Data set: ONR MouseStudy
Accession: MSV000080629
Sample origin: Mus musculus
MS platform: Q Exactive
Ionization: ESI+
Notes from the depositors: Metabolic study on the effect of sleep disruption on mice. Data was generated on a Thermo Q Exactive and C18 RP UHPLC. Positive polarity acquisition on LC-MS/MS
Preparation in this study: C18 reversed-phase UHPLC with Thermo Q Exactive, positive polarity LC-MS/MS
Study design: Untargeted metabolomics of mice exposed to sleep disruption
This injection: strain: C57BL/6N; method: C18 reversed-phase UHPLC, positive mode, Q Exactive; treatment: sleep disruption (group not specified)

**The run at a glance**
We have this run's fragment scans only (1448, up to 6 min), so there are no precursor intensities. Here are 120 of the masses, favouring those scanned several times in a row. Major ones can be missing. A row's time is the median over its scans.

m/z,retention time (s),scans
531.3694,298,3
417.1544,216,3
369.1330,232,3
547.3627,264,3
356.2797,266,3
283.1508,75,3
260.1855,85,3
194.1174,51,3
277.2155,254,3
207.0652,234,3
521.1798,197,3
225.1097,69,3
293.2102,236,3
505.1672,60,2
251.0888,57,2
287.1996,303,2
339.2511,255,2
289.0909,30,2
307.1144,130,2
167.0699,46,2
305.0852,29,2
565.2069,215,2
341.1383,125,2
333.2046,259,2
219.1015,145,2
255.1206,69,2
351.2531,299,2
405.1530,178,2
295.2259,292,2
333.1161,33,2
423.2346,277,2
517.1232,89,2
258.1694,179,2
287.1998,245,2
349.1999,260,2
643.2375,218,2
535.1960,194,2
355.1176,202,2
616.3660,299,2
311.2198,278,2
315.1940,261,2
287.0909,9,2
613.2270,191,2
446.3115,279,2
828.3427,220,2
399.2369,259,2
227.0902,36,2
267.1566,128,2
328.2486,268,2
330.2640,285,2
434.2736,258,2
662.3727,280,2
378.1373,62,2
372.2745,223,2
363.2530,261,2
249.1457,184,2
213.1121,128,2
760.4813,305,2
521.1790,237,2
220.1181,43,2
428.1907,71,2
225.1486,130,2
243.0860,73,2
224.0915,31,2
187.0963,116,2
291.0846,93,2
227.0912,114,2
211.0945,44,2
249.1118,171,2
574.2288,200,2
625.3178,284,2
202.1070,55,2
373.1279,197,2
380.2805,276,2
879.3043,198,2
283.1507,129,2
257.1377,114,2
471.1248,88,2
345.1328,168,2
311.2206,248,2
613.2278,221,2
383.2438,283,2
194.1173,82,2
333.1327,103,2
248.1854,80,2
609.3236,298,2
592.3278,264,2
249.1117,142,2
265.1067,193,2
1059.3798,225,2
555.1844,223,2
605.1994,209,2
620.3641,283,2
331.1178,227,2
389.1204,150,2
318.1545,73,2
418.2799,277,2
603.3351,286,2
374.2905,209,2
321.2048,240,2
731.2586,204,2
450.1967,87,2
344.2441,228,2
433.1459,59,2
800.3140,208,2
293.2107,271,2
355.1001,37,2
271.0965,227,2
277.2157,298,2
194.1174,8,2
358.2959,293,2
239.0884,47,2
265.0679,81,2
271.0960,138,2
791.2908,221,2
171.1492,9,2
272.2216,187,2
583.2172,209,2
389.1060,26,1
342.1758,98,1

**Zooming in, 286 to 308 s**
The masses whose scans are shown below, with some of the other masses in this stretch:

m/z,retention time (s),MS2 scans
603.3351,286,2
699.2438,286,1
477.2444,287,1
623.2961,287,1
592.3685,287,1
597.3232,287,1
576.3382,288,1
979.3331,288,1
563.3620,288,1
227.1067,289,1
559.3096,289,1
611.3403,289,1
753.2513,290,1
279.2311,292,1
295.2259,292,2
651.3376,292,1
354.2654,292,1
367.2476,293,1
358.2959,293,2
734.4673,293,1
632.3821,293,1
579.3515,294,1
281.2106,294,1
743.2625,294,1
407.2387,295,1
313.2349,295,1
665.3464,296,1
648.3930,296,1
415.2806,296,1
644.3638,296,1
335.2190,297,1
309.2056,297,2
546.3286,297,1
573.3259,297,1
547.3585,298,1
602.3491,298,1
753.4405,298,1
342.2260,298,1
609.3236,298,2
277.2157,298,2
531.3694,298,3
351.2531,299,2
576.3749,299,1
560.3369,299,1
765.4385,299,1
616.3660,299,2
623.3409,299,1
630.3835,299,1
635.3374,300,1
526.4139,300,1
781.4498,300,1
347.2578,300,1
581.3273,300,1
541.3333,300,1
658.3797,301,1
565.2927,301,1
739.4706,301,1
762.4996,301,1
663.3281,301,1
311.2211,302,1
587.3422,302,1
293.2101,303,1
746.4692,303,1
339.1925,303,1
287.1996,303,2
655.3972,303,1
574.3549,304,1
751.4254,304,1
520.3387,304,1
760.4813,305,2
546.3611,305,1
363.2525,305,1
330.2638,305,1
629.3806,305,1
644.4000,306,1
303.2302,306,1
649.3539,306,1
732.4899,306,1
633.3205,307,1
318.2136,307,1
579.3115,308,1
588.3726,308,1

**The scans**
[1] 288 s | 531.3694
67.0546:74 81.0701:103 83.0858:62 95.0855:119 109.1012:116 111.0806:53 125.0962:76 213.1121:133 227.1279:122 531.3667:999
By mass alone: 109.1012 C8H13+, 95.0855 C7H11+, 83.0858 C6H11+, 81.0701 C6H9+, 67.0546 C5H7+.

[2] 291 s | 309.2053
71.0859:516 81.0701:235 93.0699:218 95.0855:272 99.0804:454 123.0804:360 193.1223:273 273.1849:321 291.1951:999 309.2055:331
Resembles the [M+H-2H2O]+ spectrum of FA 18:2;O3 (m/z 293.2111); the precursor differs by +O. Ion formula C18H29O4+. The link is tentative.
Peaks: 81.0701 C6H9+; 93.0699 C7H9+; 95.0855 C7H11+; 99.0804 C6H11O+; 123.0804 C8H11O+; 273.1849 C18H25O2+ (2 H2O lost); 291.1951 C18H27O3+ (H2O lost); 309.2055 C18H29O4+ precursor

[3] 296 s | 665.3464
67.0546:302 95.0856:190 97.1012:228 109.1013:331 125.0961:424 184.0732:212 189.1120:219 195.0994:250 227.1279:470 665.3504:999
By mass alone: 109.1013 C8H13+, 97.1012 C7H13+, 95.0856 C7H11+, 67.0546 C5H7+.

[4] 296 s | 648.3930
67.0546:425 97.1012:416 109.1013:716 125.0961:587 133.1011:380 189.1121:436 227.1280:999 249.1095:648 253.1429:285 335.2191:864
By mass alone: 133.1011 C10H13+, 109.1013 C8H13+, 97.1012 C7H13+, 67.0546 C5H7+.

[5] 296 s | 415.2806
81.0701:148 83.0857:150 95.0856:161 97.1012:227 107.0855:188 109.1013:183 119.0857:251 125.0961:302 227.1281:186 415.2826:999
C24H40NaO4+; most likely C24H40O4 as [M+Na]+. No structure assigned. Estimated probability 0.91.
Peaks: 81.0701 C6H9+; 83.0857 C6H11+; 95.0856 C7H11+; 97.1012 C7H13+; 107.0855 C8H11+; 109.1013 C8H13+; 119.0857 C9H11+; 125.0961 C8H13O+; 227.1281 C12H19O4+; 415.2826 C24H40NaO4+ precursor
Structure candidates for C24H40O4 [M+Na]+, most likely first: AKML A, CC1CCCC=CCCCCCCCCC(O)CC=CC(O)CC=CC(=O)O1, p=4%; O=C1CCCCCCCCC(=O)CCC(=O)CCCCCCCCC(=O)CC1 (in silico), p=3%; not listed, p=93%

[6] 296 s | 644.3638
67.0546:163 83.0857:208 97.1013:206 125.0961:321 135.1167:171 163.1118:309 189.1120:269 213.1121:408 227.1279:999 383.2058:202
By mass alone: 135.1167 C10H15+, 97.1013 C7H13+, 83.0857 C6H11+, 67.0546 C5H7+. Formula candidates: C32H54NO12+ 0.38.

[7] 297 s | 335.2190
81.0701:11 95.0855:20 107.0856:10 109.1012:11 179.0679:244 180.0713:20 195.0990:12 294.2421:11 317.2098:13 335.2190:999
C18H32NaO4+; most likely C18H32O4 as [M+Na]+. No structure assigned. Estimated probability 0.94. Likely class: Fatty Acyls.
Peaks: 81.0701 C6H9+; 95.0855 C7H11+; 109.1012 C8H13+; 179.0679 C8H12NaO3+; 195.0990 C9H16NaO3+; 317.2098 C18H30NaO3+ (H2O lost); 335.2190 C18H32NaO4+ precursor

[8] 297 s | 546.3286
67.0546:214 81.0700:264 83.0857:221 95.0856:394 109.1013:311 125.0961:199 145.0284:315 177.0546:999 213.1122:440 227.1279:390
By mass alone: 109.1013 C8H13+, 95.0856 C7H11+, 83.0857 C6H11+, 81.0700 C6H9+, 67.0546 C5H7+.

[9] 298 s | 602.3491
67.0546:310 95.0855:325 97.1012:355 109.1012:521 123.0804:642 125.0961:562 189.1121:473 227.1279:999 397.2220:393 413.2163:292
C30H52NO11+; most likely C30H48O11 as [M+NH4]+. No structure assigned. Estimated probability 0.96.
Peaks: 67.0546 C5H7+; 95.0855 C7H11+; 97.1012 C7H13+; 109.1012 C8H13+; 123.0804 C8H11O+; 125.0961 C8H13O+; 189.1121 C9H17O4+; 227.1279 C12H19O4+; 397.2220 C21H33O7+; 413.2163 C21H33O8+

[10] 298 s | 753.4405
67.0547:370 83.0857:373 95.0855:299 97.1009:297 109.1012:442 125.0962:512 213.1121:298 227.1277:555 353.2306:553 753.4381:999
C38H66NaO13+; most likely C38H66O13 as [M+Na]+. No structure assigned. This ion alone may not settle the call. Estimated probability 0.72.
Peaks: 67.0547 C5H7+; 83.0857 C6H11+; 95.0855 C7H11+; 97.1009 C7H13+; 109.1012 C8H13+; 125.0962 C8H13O+; 213.1121 C11H17O4+; 227.1277 C12H19O4+; 753.4381 C38H66NaO13+ precursor

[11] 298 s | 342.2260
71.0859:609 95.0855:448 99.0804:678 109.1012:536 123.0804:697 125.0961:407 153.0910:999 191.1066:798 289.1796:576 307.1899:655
C18H32NO5+; most likely C18H28O5 as [M+NH4]+. No structure assigned. Estimated probability 0.94.
Peaks: 71.0859 C5H11+; 95.0855 C7H11+; 99.0804 C6H11O+; 109.1012 C8H13+; 123.0804 C8H11O+; 125.0961 C8H13O+; 153.0910 C9H13O2+; 289.1796 C18H25O3+ (2 H2O + NH3 lost); 307.1899 C18H27O4+ (H2O + NH3 lost)

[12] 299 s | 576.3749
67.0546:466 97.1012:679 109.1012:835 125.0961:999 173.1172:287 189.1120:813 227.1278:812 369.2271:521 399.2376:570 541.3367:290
Tentative composition C29H54NO10+.
Peaks: 67.0546 C5H7+; 97.1012 C7H13+; 109.1012 C8H13+; 125.0961 C8H13O+; 173.1172 C9H17O3+; 189.1120 C9H17O4+; 227.1278 C12H19O4+; 369.2271 C20H33O6+; 399.2376 C21H35O7+; 541.3367 C29H49O9+ (H2O + NH3 lost)

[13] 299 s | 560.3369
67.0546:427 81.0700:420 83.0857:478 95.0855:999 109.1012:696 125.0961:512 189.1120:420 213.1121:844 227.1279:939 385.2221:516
By mass alone: 109.1012 C8H13+, 95.0855 C7H11+, 83.0857 C6H11+, 81.0700 C6H9+, 67.0546 C5H7+.

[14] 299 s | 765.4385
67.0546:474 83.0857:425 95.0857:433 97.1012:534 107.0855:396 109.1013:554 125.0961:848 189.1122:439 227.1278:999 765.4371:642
Tentative composition C39H66NaO13+. A better scan would help confirm this. Estimated probability 0.67.
Peaks: 67.0546 C5H7+; 83.0857 C6H11+; 95.0857 C7H11+; 97.1012 C7H13+; 107.0855 C8H11+; 109.1013 C8H13+; 125.0961 C8H13O+; 189.1122 C9H17O4+; 227.1278 C12H19O4+; 765.4371 C39H66NaO13+ precursor

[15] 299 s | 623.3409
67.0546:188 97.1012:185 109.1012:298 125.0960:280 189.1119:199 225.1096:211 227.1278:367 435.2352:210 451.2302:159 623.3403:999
By mass alone: 109.1012 C8H13+, 97.1012 C7H13+, 67.0546 C5H7+. Formula candidates: C31H52NaO11+ 0.11.

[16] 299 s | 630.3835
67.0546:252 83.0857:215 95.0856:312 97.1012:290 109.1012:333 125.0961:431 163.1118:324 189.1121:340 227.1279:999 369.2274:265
C32H56NO11+; most likely C32H52O11 as [M+NH4]+. No structure assigned. Estimated probability 0.73.
Peaks: 67.0546 C5H7+; 83.0857 C6H11+; 95.0856 C7H11+; 97.1012 C7H13+; 109.1012 C8H13+; 125.0961 C8H13O+; 163.1118 C11H15O+; 189.1121 C9H17O4+; 227.1279 C12H19O4+; 369.2274 C20H33O6+

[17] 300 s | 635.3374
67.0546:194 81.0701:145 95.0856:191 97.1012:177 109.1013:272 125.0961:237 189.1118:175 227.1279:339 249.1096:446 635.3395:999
Comes out with scan 16, and the two masses fit one molecule, C32H52O11, as [M+NH4]+ there and [M+Na]+ here. The ion is then C32H52NaO11+.
Peaks: 67.0546 C5H7+; 81.0701 C6H9+; 95.0856 C7H11+; 97.1012 C7H13+; 109.1013 C8H13+; 125.0961 C8H13O+; 189.1118 C9H17O4+; 227.1279 C12H19O4+; 249.1096 C12H18NaO4+; 635.3395 C32H52NaO11+ precursor

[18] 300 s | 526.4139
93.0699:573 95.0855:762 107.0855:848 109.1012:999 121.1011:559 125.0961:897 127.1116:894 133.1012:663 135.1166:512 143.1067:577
C30H56NO6+; most likely C30H52O6 as [M+NH4]+. No structure assigned. Estimated probability 0.90.
Peaks: 93.0699 C7H9+; 95.0855 C7H11+; 107.0855 C8H11+; 109.1012 C8H13+; 121.1011 C9H13+; 125.0961 C8H13O+; 127.1116 C8H15O+; 133.1012 C10H13+; 135.1166 C10H15+; 143.1067 C8H15O2+

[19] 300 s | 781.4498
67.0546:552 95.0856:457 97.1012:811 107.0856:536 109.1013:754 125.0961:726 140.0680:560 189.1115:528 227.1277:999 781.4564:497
By mass alone: 109.1013 C8H13+, 107.0856 C8H11+, 97.1012 C7H13+, 95.0856 C7H11+, 67.0546 C5H7+.

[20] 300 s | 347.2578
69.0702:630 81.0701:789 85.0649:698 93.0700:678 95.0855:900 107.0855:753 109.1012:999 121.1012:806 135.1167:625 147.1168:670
Ion formula C22H35O3+; adduct and structure open. Estimated probability 0.99.
Peaks: 69.0702 C5H9+; 81.0701 C6H9+; 85.0649 C5H9O+; 93.0700 C7H9+; 95.0855 C7H11+; 107.0855 C8H11+; 109.1012 C8H13+; 121.1012 C9H13+; 135.1167 C10H15+; 147.1168 C11H15+

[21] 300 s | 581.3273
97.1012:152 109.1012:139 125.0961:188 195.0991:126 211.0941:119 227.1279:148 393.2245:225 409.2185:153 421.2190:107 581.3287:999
C29H50NaO10+; most likely C29H50O10 as [M+Na]+. No structure assigned. This ion alone may not settle the call. Estimated probability 0.79.
Peaks: 97.1012 C7H13+; 109.1012 C8H13+; 125.0961 C8H13O+; 195.0991 C9H16NaO3+; 211.0941 C9H16NaO4+; 227.1279 C12H19O4+; 393.2245 C20H34NaO6+; 409.2185 C20H34NaO7+; 421.2190 C21H34NaO7+; 581.3287 C29H50NaO10+ precursor

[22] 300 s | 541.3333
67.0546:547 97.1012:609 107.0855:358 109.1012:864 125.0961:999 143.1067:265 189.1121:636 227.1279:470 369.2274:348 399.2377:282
By mass alone: 109.1012 C8H13+, 107.0855 C8H11+, 97.1012 C7H13+, 67.0546 C5H7+. Formula candidates: C29H49O9+ 0.21.

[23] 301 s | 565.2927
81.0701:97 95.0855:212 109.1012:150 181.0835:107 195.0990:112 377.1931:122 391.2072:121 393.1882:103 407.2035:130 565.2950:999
By mass alone: 109.1012 C8H13+, 95.0855 C7H11+, 81.0701 C6H9+.

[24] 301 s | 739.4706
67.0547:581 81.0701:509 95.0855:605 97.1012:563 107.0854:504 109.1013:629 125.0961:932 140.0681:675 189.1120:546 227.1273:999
By mass alone: 109.1013 C8H13+, 107.0854 C8H11+, 97.1012 C7H13+, 95.0855 C7H11+, 81.0701 C6H9+, 67.0547 C5H7+.

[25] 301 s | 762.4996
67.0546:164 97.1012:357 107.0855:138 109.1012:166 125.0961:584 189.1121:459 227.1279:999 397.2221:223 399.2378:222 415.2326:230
C39H72NO13+; most likely C39H68O13 as [M+NH4]+. No structure assigned. Estimated probability 0.74.
Peaks: 67.0546 C5H7+; 97.1012 C7H13+; 107.0855 C8H11+; 109.1012 C8H13+; 125.0961 C8H13O+; 189.1121 C9H17O4+; 227.1279 C12H19O4+; 397.2221 C21H33O7+; 399.2378 C21H35O7+; 415.2326 C21H35O8+

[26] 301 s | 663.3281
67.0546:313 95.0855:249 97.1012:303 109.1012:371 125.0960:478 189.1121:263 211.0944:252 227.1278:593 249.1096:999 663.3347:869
By mass alone: 109.1012 C8H13+, 97.1012 C7H13+, 95.0855 C7H11+, 67.0546 C5H7+.

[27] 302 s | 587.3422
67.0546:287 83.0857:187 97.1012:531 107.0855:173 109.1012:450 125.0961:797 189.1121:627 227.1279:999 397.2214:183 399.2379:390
Tentative composition C30H51O11+.
Peaks: 67.0546 C5H7+; 83.0857 C6H11+; 97.1012 C7H13+; 107.0855 C8H11+; 109.1012 C8H13+; 125.0961 C8H13O+; 189.1121 C9H17O4+; 227.1279 C12H19O4+; 397.2214 C21H33O7+; 399.2379 C21H35O7+

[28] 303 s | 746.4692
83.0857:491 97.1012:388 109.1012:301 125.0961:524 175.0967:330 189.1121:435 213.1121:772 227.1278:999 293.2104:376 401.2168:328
By mass alone: 109.1012 C8H13+, 97.1012 C7H13+, 83.0857 C6H11+. Formula candidates: C38H68NO13+ 0.31.

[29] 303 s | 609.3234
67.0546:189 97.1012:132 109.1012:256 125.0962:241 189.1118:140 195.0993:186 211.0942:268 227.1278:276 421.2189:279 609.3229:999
Tentative composition C30H50NaO11+.
Peaks: 67.0546 C5H7+; 97.1012 C7H13+; 109.1012 C8H13+; 125.0962 C8H13O+; 189.1118 C9H17O4+; 195.0993 C9H16NaO3+; 211.0942 C9H16NaO4+; 227.1278 C12H19O4+; 421.2189 C21H34NaO7+; 609.3229 C30H50NaO11+ precursor

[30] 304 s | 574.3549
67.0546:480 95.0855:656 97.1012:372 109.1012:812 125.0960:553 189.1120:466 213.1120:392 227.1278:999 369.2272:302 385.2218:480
By mass alone: 109.1012 C8H13+, 97.1012 C7H13+, 95.0855 C7H11+, 67.0546 C5H7+. Formula candidates: C29H52NO10+ 0.18.

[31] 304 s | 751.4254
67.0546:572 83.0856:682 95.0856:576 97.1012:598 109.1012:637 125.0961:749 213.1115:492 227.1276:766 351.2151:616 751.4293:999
Formula candidates: C40H63O13+ 0.58. Top candidate: [M+H]+ of C40H62O13. If C40H63O13+: fragments: 351.2151 C20H31O5+, 227.1276 C12H19O4+, 213.1115 C11H17O4+, 125.0961 C8H13O+, 109.1012 C8H13+, 97.1012 C7H13+, 95.0856 C7H11+, 83.0856 C6H11+, 67.0546 C5H7+.

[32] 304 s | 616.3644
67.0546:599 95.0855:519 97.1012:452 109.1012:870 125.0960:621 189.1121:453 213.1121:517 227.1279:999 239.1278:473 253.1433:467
Tentative composition C31H54NO11+. Estimated probability 0.59.
Peaks: 67.0546 C5H7+; 95.0855 C7H11+; 97.1012 C7H13+; 109.1012 C8H13+; 125.0960 C8H13O+; 189.1121 C9H17O4+; 213.1121 C11H17O4+; 227.1279 C12H19O4+; 239.1278 C13H19O4+; 253.1433 C14H21O4+

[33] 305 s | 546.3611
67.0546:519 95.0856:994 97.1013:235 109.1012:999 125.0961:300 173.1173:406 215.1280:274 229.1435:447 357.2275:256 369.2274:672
By mass alone: 109.1012 C8H13+, 97.1013 C7H13+, 95.0856 C7H11+, 67.0546 C5H7+. Formula candidates: C28H52NO9+ 0.32.

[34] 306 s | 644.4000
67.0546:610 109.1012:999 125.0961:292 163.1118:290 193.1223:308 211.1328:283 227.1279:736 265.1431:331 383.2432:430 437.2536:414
By mass alone: 109.1012 C8H13+, 67.0546 C5H7+. Formula candidates: C33H58NO11+ 0.42.

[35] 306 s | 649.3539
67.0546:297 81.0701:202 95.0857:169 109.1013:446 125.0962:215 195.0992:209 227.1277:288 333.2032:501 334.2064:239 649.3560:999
By mass alone: 109.1013 C8H13+, 95.0857 C7H11+, 81.0701 C6H9+, 67.0546 C5H7+.

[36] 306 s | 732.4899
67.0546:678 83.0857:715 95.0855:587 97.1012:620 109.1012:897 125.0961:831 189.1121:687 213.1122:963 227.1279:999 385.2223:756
By mass alone: 109.1012 C8H13+, 97.1012 C7H13+, 95.0855 C7H11+, 83.0857 C6H11+, 67.0546 C5H7+. Formula candidates: C38H70NO12+ 0.29.

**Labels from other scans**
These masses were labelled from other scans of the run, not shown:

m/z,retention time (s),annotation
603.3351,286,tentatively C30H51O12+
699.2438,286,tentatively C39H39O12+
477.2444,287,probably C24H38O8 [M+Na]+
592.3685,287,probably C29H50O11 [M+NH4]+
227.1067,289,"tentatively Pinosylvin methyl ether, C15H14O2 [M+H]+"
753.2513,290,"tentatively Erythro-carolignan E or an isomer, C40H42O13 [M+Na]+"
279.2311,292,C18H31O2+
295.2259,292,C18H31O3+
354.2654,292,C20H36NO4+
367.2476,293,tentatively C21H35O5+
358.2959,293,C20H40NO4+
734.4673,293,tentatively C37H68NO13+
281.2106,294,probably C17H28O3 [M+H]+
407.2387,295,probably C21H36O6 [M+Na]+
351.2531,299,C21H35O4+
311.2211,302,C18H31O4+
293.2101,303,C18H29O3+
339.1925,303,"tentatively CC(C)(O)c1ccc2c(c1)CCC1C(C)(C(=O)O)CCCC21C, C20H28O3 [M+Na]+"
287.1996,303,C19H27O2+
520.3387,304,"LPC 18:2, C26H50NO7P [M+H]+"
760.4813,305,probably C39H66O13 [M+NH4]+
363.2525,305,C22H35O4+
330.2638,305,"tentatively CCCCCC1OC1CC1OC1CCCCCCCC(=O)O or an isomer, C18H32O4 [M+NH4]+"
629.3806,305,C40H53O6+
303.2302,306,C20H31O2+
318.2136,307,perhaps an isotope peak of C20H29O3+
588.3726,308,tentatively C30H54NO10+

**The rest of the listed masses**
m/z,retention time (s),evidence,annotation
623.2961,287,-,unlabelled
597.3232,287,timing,probably [M+Na]+ of the molecule that gives 592.3685 (C29H50O11)
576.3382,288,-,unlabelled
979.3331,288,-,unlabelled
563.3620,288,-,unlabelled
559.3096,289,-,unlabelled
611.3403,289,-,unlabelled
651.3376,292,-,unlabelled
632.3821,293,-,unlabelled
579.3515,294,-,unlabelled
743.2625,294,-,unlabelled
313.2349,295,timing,probably [M+H]+ of the molecule that gives 335.2190 (C18H32O4)
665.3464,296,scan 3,unlabelled
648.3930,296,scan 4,unlabelled
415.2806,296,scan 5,probably C24H40O4 [M+Na]+
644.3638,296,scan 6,unlabelled
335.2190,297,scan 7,probably C18H32O4 [M+Na]+
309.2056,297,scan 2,C18H29O4+
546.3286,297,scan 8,unlabelled
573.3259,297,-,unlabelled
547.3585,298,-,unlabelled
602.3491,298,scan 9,probably C30H48O11 [M+NH4]+
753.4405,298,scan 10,probably C38H66O13 [M+Na]+
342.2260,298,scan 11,probably C18H28O5 [M+NH4]+
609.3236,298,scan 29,tentatively C30H50NaO11+
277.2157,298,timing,probably [M+H-2H2O]+ of the molecule that gives 335.2190 (C18H32O4)
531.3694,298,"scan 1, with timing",probably [M+Na]+ of the molecule that gives 526.4139 (C30H52O6)
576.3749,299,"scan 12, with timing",probably [M+NH4]+ of the molecule that gives 581.3273 (C29H50O10)
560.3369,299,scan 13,unlabelled
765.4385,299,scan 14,tentatively C39H66NaO13+
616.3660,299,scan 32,tentatively C31H54NO11+
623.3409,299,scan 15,unlabelled
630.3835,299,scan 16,probably C32H52O11 [M+NH4]+
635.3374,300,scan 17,tentatively C32H52NaO11+
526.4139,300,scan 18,probably C30H52O6 [M+NH4]+
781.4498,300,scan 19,unlabelled
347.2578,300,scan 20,C22H35O3+
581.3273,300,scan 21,probably C29H50O10 [M+Na]+
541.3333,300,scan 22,unlabelled
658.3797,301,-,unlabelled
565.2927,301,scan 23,unlabelled
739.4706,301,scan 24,unlabelled
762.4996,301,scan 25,probably C39H68O13 [M+NH4]+
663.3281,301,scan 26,unlabelled
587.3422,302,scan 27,tentatively C30H51O11+
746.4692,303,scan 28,unlabelled
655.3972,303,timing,probably [2M+Na]+ of the molecule that gives 339.1925 (tentatively CC(C)(O)c1ccc2c(c1)CCC1C(C)(C(=O)O)CCCC21C)
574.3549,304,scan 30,unlabelled
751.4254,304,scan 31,unlabelled
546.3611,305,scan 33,unlabelled
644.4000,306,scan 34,unlabelled
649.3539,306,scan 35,unlabelled
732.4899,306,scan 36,unlabelled
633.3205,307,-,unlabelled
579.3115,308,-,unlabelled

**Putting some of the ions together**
- At 287 s, 2 masses probably come from one molecule, C29H50O11: 592.3685 [M+NH4]+ and 597.3232 [M+Na]+.
- At 297 s, 3 masses probably come from one molecule, C18H32O4: 335.2190 [M+Na]+, 313.2349 [M+H]+ and 277.2157 [M+H-2H2O]+.
- At 300 s, 2 masses probably come from one molecule, C30H52O6: 526.4139 [M+NH4]+ and 531.3694 [M+Na]+.
- At 300 s, 2 masses probably come from one molecule, C29H50O10: 581.3273 [M+Na]+ and 576.3749 [M+NH4]+.
- At 303 s, 2 masses probably come from one molecule, tentatively CC(C)(O)c1ccc2c(c1)CCC1C(C)(C(=O)O)CCCC21C (C20H28O3): 339.1925 [M+Na]+ and 655.3972 [2M+Na]+.